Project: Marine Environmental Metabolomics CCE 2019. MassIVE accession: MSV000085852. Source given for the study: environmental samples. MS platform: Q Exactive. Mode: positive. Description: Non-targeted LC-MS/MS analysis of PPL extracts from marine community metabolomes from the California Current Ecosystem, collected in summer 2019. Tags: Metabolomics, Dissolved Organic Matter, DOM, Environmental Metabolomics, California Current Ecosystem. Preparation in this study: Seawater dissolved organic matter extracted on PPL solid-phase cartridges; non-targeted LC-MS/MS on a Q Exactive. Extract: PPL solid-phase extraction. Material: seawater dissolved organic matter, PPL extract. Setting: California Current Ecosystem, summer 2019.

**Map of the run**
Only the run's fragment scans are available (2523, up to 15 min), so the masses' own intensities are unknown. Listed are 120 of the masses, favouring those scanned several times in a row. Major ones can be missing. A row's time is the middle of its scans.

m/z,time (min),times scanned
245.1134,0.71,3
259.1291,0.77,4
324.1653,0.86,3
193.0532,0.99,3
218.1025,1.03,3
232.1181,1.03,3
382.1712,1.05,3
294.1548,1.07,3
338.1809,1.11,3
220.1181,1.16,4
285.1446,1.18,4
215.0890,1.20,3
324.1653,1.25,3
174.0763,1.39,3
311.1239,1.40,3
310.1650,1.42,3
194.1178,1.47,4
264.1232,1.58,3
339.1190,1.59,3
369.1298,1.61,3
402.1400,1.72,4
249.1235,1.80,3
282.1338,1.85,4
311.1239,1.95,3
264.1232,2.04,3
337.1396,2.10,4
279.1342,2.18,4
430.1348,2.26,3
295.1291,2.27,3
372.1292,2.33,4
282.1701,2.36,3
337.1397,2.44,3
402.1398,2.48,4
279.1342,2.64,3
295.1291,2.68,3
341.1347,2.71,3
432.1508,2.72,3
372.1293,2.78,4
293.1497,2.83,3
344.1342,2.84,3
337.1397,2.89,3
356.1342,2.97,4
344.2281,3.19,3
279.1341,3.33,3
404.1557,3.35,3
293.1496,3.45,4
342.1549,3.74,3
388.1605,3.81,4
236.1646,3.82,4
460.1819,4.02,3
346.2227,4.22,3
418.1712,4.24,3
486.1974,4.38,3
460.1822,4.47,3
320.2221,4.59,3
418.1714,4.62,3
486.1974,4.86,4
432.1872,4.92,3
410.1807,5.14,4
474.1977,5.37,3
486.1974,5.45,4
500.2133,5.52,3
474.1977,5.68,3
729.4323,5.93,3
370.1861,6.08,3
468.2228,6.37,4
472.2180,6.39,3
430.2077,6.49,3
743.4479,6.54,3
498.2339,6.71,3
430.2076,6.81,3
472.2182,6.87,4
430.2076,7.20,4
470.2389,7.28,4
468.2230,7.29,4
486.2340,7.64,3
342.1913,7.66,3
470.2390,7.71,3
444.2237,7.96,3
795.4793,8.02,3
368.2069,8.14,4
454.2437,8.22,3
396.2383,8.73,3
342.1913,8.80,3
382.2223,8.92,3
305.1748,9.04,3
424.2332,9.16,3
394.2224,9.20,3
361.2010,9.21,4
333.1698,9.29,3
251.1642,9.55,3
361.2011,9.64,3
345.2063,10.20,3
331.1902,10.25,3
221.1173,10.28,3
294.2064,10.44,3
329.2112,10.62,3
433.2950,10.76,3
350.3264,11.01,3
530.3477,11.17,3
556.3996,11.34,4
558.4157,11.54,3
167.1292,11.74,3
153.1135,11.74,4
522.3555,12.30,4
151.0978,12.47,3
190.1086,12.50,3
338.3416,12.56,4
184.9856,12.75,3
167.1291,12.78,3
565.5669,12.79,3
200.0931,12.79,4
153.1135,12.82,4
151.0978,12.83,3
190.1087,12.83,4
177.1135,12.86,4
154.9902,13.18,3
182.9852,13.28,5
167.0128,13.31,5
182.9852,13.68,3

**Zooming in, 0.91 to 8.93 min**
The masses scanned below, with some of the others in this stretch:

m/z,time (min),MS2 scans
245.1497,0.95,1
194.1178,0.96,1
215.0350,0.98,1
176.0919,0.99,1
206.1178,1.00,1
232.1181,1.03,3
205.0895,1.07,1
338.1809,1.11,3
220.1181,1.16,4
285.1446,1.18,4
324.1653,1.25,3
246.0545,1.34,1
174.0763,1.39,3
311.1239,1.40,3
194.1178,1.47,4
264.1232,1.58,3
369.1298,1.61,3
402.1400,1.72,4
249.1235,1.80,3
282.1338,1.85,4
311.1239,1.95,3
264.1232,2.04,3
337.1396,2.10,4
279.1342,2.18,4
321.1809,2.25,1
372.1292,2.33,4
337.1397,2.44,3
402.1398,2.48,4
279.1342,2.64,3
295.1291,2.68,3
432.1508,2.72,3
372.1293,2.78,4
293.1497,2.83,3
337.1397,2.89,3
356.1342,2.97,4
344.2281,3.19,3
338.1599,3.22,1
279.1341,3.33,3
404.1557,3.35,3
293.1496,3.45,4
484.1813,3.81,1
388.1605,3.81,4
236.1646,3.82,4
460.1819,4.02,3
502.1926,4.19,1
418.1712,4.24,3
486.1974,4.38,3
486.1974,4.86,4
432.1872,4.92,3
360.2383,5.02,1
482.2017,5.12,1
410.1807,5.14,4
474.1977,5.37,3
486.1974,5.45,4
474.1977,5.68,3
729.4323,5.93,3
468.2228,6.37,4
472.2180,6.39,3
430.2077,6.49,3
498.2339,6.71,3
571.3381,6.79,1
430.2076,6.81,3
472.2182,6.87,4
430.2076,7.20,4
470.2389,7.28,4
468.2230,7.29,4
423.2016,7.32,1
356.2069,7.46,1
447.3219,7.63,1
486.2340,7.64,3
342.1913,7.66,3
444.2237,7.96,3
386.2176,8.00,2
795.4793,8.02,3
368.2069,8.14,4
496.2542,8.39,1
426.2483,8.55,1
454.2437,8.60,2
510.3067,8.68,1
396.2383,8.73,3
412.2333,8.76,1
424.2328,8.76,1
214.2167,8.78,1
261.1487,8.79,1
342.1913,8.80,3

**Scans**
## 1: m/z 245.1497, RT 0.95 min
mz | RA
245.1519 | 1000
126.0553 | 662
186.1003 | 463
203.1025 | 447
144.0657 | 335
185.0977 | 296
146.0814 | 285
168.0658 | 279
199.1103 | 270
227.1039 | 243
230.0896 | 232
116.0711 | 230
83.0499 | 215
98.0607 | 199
Neutral losses: C3H6 to 203.1025. C11H21N2O4+; most likely C11H20N2O4 as [M+H]+. No structure assigned. Confidence 0.72.

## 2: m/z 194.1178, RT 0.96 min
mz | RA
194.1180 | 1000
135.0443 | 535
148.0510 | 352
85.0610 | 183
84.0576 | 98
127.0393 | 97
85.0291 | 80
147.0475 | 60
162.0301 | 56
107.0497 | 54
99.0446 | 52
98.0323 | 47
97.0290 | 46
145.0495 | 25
Neutral losses: C3H9N to 135.0443. Tentative composition C11H16NO2+. Confidence 0.58.

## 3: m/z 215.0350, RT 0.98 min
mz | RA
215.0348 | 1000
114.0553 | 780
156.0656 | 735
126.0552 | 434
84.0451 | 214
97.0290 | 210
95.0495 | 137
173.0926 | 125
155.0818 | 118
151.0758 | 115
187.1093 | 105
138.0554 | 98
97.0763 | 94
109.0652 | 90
Ion formula C7H12NaO4S+; adduct and structure open. This ion alone may not settle the call.

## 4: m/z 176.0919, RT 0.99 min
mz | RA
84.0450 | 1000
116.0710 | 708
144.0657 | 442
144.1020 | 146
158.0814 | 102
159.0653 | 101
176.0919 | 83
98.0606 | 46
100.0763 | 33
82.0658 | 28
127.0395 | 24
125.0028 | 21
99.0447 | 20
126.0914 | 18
Neutral losses: NH3 to 159.0653, H2O to 158.0814, CH4O to 144.0657, C2H4O2 to 116.0710. [M+H]+ of C7H13NO4; best candidate, uncertain: dimethyl 2-aminopentanedioate, COC(=O)CCC(N)C(=O)OC. Confidence 0.70. Likely class: Carboxylic acids and derivatives.
Structure candidates for C7H13NO4 [M+H]+, most likely first:
0.70 dimethyl 2-aminopentanedioate, COC(=O)CCC(N)C(=O)OC
0.30 not listed

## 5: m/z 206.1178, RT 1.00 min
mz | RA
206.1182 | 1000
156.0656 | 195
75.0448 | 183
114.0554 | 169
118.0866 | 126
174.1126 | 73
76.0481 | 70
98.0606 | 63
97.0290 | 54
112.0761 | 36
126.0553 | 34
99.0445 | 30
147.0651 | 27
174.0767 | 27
Ion formula C12H16NO2+; adduct and structure open. Confidence 0.97.

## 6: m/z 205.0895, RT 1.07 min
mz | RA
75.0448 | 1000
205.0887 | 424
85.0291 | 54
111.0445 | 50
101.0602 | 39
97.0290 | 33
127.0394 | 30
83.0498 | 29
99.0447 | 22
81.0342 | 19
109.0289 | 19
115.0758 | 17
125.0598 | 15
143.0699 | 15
The ion is best explained as C9H17O3S+.

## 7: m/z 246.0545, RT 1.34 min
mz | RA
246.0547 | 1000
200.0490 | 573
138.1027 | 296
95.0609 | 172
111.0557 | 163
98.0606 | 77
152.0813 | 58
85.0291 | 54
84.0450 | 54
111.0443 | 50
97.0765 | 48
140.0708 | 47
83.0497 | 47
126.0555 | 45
Tentative composition C8H12N3O4S+. Confidence 0.89.

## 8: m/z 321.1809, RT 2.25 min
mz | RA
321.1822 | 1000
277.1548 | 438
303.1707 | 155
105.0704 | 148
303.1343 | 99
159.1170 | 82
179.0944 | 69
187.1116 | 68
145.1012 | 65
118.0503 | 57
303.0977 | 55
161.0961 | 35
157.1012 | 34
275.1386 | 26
Tentative composition C17H25N2O4+. Confidence 0.88.

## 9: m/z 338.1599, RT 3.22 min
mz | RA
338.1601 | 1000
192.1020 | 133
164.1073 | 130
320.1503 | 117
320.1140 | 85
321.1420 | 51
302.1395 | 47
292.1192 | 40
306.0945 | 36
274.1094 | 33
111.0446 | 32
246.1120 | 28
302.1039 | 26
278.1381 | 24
Ion formula C17H24NO6+; adduct and structure open. Confidence 0.98.

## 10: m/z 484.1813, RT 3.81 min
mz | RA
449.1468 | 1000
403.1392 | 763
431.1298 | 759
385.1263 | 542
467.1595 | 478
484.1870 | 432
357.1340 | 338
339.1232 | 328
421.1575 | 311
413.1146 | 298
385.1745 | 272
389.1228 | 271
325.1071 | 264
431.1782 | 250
Ion formula C22H30NO11+; adduct and structure open. Confidence 0.91.

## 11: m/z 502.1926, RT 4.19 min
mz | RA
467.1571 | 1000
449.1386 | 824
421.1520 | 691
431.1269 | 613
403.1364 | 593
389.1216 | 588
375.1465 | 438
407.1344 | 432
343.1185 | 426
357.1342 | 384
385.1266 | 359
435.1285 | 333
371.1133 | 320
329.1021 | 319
C22H32NO12+; most likely C22H28O12 as [M+NH4]+. No structure assigned. Confidence 0.94.

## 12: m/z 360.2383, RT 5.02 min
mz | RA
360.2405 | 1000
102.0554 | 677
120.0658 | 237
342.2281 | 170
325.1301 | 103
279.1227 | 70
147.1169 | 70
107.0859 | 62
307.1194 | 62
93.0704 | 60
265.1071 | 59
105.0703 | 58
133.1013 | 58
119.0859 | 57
C18H34NO6+; most likely C18H33NO6 as [M+H]+. No structure assigned. Confidence 0.90.

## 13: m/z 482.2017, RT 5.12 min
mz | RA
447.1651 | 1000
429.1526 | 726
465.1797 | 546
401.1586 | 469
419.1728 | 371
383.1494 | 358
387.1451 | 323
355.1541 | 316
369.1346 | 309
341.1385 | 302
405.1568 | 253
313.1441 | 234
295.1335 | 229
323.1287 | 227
Ion formula C23H32NO10+; adduct and structure open. Confidence 0.98.

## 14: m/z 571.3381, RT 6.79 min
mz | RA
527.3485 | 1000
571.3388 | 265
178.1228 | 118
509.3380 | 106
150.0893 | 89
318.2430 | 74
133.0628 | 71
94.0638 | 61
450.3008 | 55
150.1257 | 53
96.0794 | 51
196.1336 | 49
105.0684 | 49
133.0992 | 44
C32H47N2O7+; most likely C32H46N2O7 as [M+H]+. No structure assigned. Confidence 0.90.

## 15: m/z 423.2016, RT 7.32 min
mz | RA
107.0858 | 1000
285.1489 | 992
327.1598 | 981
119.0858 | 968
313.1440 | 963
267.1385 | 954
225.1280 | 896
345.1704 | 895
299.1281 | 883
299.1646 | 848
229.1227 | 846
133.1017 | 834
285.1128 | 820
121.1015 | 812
C22H31O8+; most likely C22H30O8 as [M+H]+. No structure assigned. Confidence 0.91.

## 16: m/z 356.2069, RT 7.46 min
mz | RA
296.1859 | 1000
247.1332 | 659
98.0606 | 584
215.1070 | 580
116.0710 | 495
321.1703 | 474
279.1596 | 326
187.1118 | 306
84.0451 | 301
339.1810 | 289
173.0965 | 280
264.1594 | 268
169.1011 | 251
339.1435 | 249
Ion formula C18H30NO6+; adduct and structure open. Confidence 0.98.

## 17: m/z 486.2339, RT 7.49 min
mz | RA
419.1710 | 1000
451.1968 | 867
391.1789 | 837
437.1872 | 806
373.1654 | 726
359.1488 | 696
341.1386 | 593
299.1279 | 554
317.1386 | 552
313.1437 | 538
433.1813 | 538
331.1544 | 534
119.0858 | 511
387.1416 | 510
C23H36NO10+; most likely C23H32O10 as [M+NH4]+. No structure assigned. Confidence 0.94.

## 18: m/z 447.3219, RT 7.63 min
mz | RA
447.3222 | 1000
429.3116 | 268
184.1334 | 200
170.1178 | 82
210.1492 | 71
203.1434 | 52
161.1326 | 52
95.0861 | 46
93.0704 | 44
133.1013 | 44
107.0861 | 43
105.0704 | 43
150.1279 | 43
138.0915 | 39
Ion formula C26H43N2O4+; adduct and structure open. Confidence 1.00.

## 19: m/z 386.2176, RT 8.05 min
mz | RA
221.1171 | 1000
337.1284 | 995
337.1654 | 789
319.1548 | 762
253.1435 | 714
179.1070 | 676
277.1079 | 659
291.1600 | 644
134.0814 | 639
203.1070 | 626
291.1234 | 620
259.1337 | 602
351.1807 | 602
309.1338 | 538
Ion formula C19H32NO7+; adduct and structure open. Confidence 0.99.

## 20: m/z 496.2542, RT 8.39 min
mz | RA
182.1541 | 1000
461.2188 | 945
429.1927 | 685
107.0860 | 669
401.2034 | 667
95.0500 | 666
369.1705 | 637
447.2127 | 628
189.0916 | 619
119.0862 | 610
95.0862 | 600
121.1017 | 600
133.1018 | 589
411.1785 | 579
Ion formula C25H38NO9+; adduct and structure open. Confidence 0.99.

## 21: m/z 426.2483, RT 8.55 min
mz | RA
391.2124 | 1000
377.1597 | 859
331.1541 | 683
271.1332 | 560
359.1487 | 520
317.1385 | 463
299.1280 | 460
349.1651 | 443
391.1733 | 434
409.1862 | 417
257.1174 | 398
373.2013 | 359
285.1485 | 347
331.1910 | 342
C22H36NO7+; most likely C22H32O7 as [M+NH4]+. No structure assigned. Confidence 0.92.

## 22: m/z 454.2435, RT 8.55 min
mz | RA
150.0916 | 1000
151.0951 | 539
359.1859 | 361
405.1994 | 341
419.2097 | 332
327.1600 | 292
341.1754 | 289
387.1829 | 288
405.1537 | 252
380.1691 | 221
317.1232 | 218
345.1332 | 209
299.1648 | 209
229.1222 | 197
Ion formula C23H36NO8+; adduct and structure open. Confidence 1.00.

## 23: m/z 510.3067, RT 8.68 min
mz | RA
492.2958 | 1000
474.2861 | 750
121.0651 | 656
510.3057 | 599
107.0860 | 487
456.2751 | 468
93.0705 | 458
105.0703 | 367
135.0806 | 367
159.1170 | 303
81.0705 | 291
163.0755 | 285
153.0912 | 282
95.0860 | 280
Ion formula C27H44NO8+; adduct and structure open. Confidence 1.00.

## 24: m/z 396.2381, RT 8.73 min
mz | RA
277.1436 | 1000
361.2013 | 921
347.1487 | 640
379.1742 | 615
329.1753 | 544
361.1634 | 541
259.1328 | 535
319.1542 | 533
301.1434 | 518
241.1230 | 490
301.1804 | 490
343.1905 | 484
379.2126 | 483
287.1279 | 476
C21H34NO6+; most likely C21H30O6 as [M+NH4]+. No structure assigned. Confidence 0.95.

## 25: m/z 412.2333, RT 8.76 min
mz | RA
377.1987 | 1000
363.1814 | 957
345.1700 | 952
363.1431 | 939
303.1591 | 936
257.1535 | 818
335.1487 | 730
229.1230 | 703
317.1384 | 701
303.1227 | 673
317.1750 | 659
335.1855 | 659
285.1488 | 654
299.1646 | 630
C21H34NO7+; most likely C21H30O7 as [M+NH4]+. No structure assigned. Confidence 0.95.

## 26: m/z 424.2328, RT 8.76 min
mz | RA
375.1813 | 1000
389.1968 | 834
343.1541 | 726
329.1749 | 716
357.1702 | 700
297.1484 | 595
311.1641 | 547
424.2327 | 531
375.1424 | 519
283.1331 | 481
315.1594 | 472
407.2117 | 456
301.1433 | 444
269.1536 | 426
C22H34NO7+; most likely C22H30O7 as [M+NH4]+. No structure assigned. Confidence 0.95.

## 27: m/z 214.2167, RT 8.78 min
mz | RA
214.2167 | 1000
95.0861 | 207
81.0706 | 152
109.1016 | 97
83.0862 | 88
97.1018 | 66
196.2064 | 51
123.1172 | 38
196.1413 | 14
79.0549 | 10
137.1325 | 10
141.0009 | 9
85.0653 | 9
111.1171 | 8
C13H28NO+; most likely C13H27NO as [M+H]+. No structure assigned. Confidence 0.98.
Structure candidates for C13H27NO [M+H]+, most likely first:
0.23 2-aminotridec-4-en-1-ol, CCCCCCCCC=CCC(N)CO
0.13 13-aminotridecan-2-one, CC(=O)CCCCCCCCCCCN
0.08 11-(oxiran-2-yl)undecan-1-amine, NCCCCCCCCCCCC1CO1
0.56 not listed

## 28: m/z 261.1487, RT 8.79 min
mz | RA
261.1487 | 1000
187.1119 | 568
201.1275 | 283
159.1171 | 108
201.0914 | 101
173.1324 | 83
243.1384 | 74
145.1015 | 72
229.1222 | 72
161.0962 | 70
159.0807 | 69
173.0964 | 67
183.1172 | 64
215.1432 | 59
Ion formula C16H21O3+; adduct and structure open. Confidence 1.00.

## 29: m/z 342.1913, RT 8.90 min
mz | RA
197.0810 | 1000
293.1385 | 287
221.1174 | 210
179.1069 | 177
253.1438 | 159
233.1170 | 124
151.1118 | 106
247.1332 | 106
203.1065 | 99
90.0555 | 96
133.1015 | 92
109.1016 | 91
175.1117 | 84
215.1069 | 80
Ion formula C17H28NO6+; adduct and structure open. Confidence 0.97.

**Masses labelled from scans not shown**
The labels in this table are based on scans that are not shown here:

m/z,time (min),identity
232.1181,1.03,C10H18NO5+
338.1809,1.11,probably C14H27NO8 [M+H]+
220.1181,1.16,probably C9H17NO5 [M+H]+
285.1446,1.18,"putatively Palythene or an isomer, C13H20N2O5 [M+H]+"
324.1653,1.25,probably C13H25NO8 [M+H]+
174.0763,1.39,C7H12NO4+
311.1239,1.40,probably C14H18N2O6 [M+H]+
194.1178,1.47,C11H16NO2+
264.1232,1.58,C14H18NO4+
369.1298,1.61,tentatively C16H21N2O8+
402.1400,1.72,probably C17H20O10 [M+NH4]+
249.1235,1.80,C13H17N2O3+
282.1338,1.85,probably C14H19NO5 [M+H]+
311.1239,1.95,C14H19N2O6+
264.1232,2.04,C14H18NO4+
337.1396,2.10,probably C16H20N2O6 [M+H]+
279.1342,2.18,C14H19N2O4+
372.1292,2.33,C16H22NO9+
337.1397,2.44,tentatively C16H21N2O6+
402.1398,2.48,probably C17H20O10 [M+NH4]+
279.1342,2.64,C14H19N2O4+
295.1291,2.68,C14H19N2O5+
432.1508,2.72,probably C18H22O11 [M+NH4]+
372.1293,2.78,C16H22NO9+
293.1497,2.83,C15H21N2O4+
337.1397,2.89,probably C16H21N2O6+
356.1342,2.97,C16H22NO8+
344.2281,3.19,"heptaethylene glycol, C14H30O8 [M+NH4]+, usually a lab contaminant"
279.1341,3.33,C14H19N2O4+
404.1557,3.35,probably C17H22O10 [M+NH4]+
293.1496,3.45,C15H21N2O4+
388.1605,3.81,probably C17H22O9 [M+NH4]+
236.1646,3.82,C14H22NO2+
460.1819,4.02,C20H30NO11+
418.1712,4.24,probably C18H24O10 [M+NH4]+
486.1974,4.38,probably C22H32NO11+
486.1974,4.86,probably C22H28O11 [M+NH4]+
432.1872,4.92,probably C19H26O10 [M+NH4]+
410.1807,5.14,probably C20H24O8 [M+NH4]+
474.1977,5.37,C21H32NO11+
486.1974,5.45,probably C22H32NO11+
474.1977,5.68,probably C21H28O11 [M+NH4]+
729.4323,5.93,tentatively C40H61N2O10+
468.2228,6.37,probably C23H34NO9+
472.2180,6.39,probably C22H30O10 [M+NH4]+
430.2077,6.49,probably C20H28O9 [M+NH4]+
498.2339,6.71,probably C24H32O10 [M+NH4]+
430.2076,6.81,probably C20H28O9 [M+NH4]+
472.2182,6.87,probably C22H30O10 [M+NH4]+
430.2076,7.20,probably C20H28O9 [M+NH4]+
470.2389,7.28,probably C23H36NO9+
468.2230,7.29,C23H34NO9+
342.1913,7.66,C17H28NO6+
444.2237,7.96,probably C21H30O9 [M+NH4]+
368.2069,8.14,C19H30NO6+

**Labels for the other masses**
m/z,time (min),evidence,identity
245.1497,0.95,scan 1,probably C11H20N2O4 [M+H]+
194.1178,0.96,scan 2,tentatively C11H16NO2+
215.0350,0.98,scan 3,probably C7H12NaO4S+
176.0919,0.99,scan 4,"tentatively dimethyl 2-aminopentanedioate, C7H13NO4 [M+H]+"
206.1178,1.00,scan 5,C12H16NO2+
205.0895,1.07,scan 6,C9H17O3S+
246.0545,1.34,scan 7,tentatively C8H12N3O4S+
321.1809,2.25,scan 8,tentatively C17H25N2O4+
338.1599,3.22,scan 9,C17H24NO6+
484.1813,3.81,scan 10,C22H30NO11+
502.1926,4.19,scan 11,probably C22H28O12 [M+NH4]+
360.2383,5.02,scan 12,probably C18H33NO6 [M+H]+
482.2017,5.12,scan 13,C23H32NO10+
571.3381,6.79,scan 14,probably C32H46N2O7 [M+H]+
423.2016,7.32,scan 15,probably C22H30O8 [M+H]+
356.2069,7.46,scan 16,C18H30NO6+
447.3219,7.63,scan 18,C26H43N2O4+
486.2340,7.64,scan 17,probably C23H32O10 [M+NH4]+
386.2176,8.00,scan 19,C19H32NO7+
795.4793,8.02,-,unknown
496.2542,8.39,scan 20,C25H38NO9+
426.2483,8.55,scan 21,probably C22H32O7 [M+NH4]+
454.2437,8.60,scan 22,C23H36NO8+
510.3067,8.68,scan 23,C27H44NO8+
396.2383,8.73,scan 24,probably C21H30O6 [M+NH4]+
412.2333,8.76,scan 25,probably C21H30O7 [M+NH4]+
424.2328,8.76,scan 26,probably C22H30O7 [M+NH4]+
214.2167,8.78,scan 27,probably C13H27NO [M+H]+
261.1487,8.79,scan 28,C16H21O3+
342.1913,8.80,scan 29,C17H28NO6+